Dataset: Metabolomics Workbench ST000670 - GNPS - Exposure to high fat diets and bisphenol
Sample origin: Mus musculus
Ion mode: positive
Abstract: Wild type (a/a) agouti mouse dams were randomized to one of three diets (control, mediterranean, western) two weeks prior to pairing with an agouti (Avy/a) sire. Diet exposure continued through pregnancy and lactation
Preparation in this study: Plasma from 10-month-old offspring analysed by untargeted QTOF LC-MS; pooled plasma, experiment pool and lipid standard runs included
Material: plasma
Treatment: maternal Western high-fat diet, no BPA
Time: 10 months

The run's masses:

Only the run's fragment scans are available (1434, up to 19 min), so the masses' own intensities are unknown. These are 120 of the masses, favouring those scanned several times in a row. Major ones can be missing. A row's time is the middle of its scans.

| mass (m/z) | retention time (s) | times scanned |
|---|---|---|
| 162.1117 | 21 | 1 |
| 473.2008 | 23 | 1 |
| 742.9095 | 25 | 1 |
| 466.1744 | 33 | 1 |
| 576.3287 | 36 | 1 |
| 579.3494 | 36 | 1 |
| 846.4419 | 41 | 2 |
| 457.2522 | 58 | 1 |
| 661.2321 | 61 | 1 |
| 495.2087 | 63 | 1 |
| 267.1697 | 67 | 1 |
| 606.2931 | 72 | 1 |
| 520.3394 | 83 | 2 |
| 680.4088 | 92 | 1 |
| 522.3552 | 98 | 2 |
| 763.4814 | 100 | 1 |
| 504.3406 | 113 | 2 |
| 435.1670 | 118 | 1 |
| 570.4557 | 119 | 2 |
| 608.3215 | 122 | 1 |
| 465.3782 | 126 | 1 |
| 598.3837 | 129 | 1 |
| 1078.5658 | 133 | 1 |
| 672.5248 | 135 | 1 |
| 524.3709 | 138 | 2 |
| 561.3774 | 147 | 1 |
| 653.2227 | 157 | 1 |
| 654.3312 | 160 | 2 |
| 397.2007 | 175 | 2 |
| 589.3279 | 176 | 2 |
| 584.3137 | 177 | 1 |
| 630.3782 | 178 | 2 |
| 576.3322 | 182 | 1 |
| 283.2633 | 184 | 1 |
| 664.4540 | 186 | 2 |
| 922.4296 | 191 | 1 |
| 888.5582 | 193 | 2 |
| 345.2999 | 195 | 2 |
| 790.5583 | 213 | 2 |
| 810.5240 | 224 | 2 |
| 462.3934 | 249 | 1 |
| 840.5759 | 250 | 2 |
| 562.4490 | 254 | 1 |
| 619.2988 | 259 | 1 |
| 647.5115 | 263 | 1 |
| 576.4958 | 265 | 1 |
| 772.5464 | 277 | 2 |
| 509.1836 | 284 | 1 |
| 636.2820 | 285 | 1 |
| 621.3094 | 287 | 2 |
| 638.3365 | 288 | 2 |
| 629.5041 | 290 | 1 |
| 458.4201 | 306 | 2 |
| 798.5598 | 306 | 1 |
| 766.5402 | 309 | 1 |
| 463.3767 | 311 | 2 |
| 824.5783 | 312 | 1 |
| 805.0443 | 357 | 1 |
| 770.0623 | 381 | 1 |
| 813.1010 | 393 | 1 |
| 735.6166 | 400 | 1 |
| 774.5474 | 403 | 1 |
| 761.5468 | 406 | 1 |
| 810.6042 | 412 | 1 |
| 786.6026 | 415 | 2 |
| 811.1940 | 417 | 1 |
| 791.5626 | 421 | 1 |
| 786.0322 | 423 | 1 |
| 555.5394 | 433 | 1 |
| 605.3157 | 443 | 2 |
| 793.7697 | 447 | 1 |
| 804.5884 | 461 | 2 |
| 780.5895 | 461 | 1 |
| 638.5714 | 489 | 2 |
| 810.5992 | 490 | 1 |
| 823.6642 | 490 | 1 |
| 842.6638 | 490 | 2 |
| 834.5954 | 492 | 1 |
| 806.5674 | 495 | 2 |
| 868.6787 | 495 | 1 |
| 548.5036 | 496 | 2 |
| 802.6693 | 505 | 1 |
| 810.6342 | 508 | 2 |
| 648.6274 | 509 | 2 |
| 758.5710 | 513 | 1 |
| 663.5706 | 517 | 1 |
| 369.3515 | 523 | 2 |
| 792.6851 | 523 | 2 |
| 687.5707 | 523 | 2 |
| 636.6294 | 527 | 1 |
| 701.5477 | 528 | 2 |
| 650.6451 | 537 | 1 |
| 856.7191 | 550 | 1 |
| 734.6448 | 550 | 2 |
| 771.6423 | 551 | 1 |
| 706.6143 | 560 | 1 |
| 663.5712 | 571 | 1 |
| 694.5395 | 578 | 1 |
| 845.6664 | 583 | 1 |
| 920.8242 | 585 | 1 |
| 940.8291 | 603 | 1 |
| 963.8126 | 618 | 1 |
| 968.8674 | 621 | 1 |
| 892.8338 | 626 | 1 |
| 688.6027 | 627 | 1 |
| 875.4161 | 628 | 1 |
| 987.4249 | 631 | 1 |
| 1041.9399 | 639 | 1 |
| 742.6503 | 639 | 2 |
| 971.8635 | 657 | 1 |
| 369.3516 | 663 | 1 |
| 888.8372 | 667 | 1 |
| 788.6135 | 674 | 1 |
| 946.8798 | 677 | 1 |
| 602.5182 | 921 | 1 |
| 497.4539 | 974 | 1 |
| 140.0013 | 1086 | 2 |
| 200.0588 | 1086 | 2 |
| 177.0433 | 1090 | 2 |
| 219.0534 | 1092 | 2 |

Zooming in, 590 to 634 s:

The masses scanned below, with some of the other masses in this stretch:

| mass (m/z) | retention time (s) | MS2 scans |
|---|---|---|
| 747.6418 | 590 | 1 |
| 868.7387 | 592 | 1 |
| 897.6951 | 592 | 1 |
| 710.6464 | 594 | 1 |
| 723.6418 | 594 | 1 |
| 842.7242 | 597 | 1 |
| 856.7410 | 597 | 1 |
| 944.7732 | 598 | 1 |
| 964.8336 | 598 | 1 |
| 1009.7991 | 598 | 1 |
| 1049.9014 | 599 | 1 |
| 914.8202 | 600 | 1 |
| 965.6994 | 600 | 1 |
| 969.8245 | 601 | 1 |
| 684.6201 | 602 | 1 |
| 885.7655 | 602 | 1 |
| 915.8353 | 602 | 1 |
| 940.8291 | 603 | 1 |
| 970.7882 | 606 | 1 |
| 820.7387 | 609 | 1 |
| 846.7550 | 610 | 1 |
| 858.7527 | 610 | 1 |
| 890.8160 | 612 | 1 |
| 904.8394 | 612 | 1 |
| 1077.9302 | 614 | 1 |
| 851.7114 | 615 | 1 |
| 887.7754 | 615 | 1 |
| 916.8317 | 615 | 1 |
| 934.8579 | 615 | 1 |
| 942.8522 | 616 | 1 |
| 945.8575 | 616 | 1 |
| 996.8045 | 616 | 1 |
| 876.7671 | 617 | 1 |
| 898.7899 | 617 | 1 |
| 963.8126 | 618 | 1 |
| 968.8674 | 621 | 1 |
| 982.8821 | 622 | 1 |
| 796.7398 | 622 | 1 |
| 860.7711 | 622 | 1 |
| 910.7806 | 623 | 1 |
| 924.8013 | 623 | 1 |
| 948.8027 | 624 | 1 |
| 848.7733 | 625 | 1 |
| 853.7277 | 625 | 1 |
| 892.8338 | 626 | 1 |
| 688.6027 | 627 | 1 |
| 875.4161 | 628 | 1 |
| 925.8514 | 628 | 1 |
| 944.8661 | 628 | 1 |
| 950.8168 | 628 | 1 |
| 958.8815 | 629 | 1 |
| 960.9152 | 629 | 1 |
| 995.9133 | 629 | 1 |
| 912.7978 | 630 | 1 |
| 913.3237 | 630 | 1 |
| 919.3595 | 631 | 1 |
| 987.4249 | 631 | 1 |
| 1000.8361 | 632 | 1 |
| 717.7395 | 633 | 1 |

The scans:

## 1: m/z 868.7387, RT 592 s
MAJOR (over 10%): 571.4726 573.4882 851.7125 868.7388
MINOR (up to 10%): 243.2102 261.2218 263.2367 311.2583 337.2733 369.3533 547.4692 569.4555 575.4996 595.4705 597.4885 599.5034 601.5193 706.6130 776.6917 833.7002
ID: triacylglycerol; TG 52:6; C55H94O6; [M+NH4]+.
Assigned peaks: 243.2102 C18H27+; 261.2218 C18H29O+; 311.2583 C19H35O3+; 337.2733 C21H37O3+; 369.3533 C27H45+; 569.4555 C37H61O4+; 571.4726 C37H63O4+; 573.4882 C37H65O4+; 597.4885 C39H65O4+; 599.5034 C39H67O4+; 601.5193 C39H69O4+; 706.6130 C47H80NO3+ (loss of C8H18O3); 776.6917 C52H90NO3+ (loss of C3H8O3); 833.7002 C55H93O5+ (loss of H2O + NH3); 851.7125 C55H95O6+ (loss of NH3); 868.7388 precursor

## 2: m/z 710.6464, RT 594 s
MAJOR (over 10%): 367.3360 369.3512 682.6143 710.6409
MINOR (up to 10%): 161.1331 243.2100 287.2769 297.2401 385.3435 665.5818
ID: The ion is C47H84NO3+. (p = 0.91).
Assigned peaks: 367.3360 C27H43+; 369.3512 C27H45+; 682.6143 C45H80NO3+ (loss of C2H4); 710.6409 precursor

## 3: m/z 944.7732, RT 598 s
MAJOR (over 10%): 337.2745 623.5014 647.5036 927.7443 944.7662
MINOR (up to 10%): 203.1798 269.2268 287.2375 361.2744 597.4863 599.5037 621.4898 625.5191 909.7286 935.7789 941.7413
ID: Level 3: TG 58:10 | C61H98O6 | [M+NH4]+.
Assigned peaks: 203.1798 C15H23+; 269.2268 C20H29+; 287.2375 C20H31O+; 337.2745 C21H37O3+; 361.2744 C23H37O3+; 599.5037 C39H67O4+; 621.4898 C41H65O4+; 623.5014 C41H67O4+; 625.5191 C41H69O4+; 647.5036 C43H67O4+; 927.7443 C61H99O6+ (loss of NH3); 944.7662 precursor

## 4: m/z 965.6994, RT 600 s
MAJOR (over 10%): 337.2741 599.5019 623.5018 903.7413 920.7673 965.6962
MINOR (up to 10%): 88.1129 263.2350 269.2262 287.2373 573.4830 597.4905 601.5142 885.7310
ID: Comes out with scan 3, and the two masses fit one molecule, C61H98O6, as [M+NH4]+ there and [M+K]+ here. So this ion is probably C61H98KO6+.
Assigned peaks: 337.2741 C21H37O3+; 599.5019 C39H67O4+; 965.6962 precursor

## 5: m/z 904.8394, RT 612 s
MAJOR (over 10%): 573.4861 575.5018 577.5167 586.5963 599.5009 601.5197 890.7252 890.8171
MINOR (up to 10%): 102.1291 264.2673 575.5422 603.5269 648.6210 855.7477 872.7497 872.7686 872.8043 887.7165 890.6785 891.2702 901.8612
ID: The ion is C57H110NO6+. (p = 0.95). Likely class: Glycerolipids.
Assigned peaks: 575.5018 C37H67O4+; 577.5167 C37H69O4+; 586.5963 C40H76NO+; 890.8171 C56H108NO6+ (loss of CH2)

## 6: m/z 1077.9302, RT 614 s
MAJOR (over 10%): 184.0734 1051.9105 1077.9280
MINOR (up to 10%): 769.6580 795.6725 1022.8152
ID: Tentatively the lipid SM 60:4;O3 (C65H125N2O7P, [M+H]+). (p = 0.51).
Assigned peaks: 795.6725 C47H92N2O5P+; 1051.9105 C63H124N2O7P+ (loss of C2H2); 1077.9280 precursor

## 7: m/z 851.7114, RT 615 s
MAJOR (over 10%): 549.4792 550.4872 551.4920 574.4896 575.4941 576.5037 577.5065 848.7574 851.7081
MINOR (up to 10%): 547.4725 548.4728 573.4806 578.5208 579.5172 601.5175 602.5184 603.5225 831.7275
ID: Tentative composition C53H96NaO6+. This scan alone may not settle the call. Some main peaks are unassigned, so the spectrum may be mixed.

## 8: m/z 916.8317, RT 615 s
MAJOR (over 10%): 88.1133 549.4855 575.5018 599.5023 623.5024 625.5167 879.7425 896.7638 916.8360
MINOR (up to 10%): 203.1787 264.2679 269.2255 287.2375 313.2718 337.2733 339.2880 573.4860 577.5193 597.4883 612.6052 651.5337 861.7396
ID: Ion C58H110NO6+, likely [M+NH4]+ of C58H106O6; structure open. (p = 0.82).
Assigned peaks: 337.2733 C21H37O3+; 549.4855 C35H65O4+; 575.5018 C37H67O4+; 577.5193 C37H69O4+; 916.8360 precursor

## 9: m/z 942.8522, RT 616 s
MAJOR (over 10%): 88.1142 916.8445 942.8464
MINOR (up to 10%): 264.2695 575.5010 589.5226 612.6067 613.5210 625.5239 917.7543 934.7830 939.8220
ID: Tentative composition C60H112NO6+. This scan alone may not settle the call.

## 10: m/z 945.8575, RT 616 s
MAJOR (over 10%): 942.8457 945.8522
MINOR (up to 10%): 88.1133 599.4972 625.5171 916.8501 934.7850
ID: The ion is C59H113N2O6+. This ion alone may not settle the call. Some main peaks are unassigned, so the spectrum may be mixed.

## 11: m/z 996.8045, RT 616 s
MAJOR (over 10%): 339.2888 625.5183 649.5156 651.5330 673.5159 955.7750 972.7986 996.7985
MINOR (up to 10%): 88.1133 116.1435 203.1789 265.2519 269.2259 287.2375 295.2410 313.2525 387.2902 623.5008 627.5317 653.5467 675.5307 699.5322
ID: The ion is C65H106NO6+. (p = 0.91). Likely class: Glycerolipids.
Assigned peaks: 203.1789 C15H23+; 339.2888 C21H39O3+; 625.5183 C41H69O4+; 651.5330 C43H71O4+; 955.7750 C63H103O6+ (loss of C2H3N); 996.7985 precursor

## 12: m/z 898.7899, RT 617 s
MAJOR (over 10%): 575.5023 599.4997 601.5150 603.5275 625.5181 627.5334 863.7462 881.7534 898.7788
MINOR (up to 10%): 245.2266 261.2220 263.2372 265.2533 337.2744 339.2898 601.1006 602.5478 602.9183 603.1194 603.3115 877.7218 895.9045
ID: The ion is C57H104NO6+.

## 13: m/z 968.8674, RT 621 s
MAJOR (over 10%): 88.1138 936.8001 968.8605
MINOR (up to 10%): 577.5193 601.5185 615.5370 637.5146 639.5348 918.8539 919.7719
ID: Tentative composition C62H114NO6+.

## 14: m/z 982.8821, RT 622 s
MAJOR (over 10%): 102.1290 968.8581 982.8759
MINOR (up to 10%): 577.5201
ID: Tentative composition C63H116NO6+. This scan alone may not settle the call.

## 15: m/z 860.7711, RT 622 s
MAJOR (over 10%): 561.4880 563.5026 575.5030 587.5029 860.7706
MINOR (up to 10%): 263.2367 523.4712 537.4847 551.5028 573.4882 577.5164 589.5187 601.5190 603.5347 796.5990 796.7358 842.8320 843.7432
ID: The ion is C54H102NO6+. (p = 1.00). Likely class: Glycerolipids.
Assigned peaks: 263.2367 C18H31O+; 523.4712 C33H63O4+; 551.5028 C35H67O4+; 561.4880 C36H65O4+; 563.5026 C36H67O4+; 573.4882 C37H65O4+; 575.5030 C37H67O4+; 587.5029 C38H67O4+; 589.5187 C38H69O4+; 601.5190 C39H69O4+; 603.5347 C39H71O4+; 796.7358 C49H98NO6+ (loss of C5H4); 843.7432 C54H99O6+ (loss of NH3); 860.7706 precursor

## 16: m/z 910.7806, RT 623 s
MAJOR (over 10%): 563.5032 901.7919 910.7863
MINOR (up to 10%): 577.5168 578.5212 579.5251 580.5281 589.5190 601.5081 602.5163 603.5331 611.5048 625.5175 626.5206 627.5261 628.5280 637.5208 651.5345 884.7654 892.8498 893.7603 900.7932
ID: Tentative composition C58H104NO6+. (p = 0.89).
Assigned peaks: 563.5032 C36H67O4+; 577.5168 C37H69O4+; 589.5190 C38H69O4+; 601.5081 C38H67NO4+•; 602.5163 C38H68NO4+; 603.5331 C39H71O4+; 611.5048 C40H67O4+; 625.5175 C41H69O4+; 627.5261 C40H69NO4+•; 628.5280 C40H70NO4+; 637.5208 C42H69O4+; 651.5345 C43H71O4+; 893.7603 C58H101O6+ (loss of NH3); 910.7863 precursor

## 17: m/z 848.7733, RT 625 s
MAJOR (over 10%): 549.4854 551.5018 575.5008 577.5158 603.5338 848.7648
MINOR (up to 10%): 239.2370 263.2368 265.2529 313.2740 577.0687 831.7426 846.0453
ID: triacylglycerol; TG 50:2; C53H98O6; [M+NH4]+. Only the total of carbons and double bonds is known.
Assigned peaks: 549.4854 C35H65O4+; 551.5018 C35H67O4+; 603.5338 C39H71O4+; 831.7426 C53H99O6+ (loss of NH3); 848.7648 precursor

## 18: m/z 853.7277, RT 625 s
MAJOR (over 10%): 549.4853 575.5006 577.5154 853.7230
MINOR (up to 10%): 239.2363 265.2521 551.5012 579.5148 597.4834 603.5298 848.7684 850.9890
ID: Appears at about the same time as scan 17, and the two masses fit one molecule, C53H98O6, as [M+NH4]+ there and [M+Na]+ here. That would make the ion C53H98NaO6+.
Assigned peaks: 549.4853 C33H66NaO4+; 575.5006 C35H68NaO4+; 577.5154 C35H70NaO4+; 597.4834 C37H66NaO4+; 603.5298 C37H72NaO4+; 853.7230 precursor

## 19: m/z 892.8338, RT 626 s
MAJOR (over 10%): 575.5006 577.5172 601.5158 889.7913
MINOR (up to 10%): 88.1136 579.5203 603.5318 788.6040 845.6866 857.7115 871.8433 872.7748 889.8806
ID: The ion is C56H110NO6+. Some main peaks are unassigned, so the spectrum may be mixed.

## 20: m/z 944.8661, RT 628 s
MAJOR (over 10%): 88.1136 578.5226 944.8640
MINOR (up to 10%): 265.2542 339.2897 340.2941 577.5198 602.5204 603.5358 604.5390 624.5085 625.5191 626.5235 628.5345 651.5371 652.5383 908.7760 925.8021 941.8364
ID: The ion is C60H114NO6+. This scan alone may not settle the call.

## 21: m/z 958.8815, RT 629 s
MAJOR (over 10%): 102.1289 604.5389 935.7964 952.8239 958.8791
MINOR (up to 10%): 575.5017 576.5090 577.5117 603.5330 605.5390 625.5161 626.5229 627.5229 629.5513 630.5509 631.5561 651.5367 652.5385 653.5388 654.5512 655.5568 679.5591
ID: Tentative composition C61H116NO6+.

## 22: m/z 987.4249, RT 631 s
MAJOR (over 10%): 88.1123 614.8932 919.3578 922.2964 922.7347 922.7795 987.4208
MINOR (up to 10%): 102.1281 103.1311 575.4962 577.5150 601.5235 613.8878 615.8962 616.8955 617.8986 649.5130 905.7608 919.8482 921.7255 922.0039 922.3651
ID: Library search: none. Formula: undetermined. By mass alone: 102.1281 C6H16N+, 88.1123 C5H14N+.

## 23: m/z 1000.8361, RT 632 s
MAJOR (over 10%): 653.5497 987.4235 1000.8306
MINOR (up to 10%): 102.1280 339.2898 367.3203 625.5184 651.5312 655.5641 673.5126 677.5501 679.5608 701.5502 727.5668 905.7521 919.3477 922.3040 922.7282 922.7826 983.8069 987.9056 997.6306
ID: [M+NH4]+ of TG 62:10, C65H106O6 (rule-based lipid annotation).
Assigned peaks: 102.1280 C6H16N+; 339.2898 C21H39O3+; 367.3203 C23H43O3+; 625.5184 C41H69O4+; 653.5497 C43H73O4+; 655.5641 C43H75O4+; 677.5501 C45H73O4+; 701.5502 C47H73O4+; 727.5668 C49H75O4+; 922.7826 C59H104NO6+ (loss of C6H6); 983.8069 C65H107O6+ (loss of NH3); 1000.8306 precursor

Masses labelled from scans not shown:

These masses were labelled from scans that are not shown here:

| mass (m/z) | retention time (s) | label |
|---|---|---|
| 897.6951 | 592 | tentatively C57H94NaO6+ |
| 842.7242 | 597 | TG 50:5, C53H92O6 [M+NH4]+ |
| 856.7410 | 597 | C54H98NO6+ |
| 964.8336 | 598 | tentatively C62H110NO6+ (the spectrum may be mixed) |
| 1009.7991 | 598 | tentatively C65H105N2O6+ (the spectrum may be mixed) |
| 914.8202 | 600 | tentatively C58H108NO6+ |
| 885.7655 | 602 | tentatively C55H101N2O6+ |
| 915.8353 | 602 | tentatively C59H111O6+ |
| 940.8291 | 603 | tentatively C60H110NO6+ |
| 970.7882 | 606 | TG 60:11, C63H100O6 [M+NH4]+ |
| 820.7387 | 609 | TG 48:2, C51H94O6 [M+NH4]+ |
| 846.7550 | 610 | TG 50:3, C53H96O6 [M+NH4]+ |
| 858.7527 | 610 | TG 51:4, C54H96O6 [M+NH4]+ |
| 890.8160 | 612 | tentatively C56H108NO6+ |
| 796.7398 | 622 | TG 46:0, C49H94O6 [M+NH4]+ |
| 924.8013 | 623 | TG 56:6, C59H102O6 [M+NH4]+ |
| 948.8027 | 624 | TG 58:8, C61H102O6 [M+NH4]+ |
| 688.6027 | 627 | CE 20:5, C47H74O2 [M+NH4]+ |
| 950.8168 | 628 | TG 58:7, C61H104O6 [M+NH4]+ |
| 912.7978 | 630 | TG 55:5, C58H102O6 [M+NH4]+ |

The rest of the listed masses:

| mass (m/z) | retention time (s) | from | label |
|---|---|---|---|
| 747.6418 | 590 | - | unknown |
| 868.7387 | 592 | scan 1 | TG 52:6, C55H94O6 [M+NH4]+ |
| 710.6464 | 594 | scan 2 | C47H84NO3+ |
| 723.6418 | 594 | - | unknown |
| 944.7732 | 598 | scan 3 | TG 58:10, C61H98O6 [M+NH4]+ |
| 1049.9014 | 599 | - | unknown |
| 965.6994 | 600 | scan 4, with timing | probably [M+K]+ of the molecule that gives 944.7732 (TG 58:10) |
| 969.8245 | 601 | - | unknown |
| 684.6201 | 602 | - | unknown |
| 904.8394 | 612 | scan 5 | C57H110NO6+ |
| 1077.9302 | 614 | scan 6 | tentatively SM 60:4;O3, C65H125N2O7P [M+H]+ |
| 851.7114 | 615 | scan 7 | tentatively C53H96NaO6+ (the spectrum may be mixed) |
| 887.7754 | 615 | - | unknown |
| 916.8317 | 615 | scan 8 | probably C58H106O6 [M+NH4]+ |
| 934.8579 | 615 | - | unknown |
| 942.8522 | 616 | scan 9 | tentatively C60H112NO6+ |
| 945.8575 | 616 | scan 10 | probably C59H113N2O6+ (the spectrum may be mixed) |
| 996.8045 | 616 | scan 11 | C65H106NO6+ |
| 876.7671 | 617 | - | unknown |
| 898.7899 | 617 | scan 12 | probably C57H104NO6+ |
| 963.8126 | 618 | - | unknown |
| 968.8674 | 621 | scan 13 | tentatively C62H114NO6+ |
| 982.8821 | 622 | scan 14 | tentatively C63H116NO6+ |
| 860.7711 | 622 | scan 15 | C54H102NO6+ |
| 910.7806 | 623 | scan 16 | tentatively C58H104NO6+ |
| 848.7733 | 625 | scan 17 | TG 50:2, C53H98O6 [M+NH4]+ |
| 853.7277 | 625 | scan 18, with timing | probably [M+Na]+ of the molecule that gives 848.7733 (TG 50:2) |
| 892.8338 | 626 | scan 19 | probably C56H110NO6+ (the spectrum may be mixed) |
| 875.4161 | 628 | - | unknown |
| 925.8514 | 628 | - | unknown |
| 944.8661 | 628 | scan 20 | probably C60H114NO6+ |
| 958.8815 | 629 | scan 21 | tentatively C61H116NO6+ |
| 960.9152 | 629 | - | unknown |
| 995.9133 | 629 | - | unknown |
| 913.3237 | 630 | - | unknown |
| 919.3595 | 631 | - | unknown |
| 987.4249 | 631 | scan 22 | unknown |
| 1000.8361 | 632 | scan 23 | TG 62:10, C65H106O6 [M+NH4]+ |
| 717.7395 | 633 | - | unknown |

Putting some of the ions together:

- At 598 s, 2 masses probably come from one molecule, TG 58:10 (C61H98O6): 944.7732 [M+NH4]+ and 965.6994 [M+K]+.
- At 625 s, 2 masses probably come from one molecule, TG 50:2 (C53H98O6): 848.7733 [M+NH4]+ and 853.7277 [M+Na]+.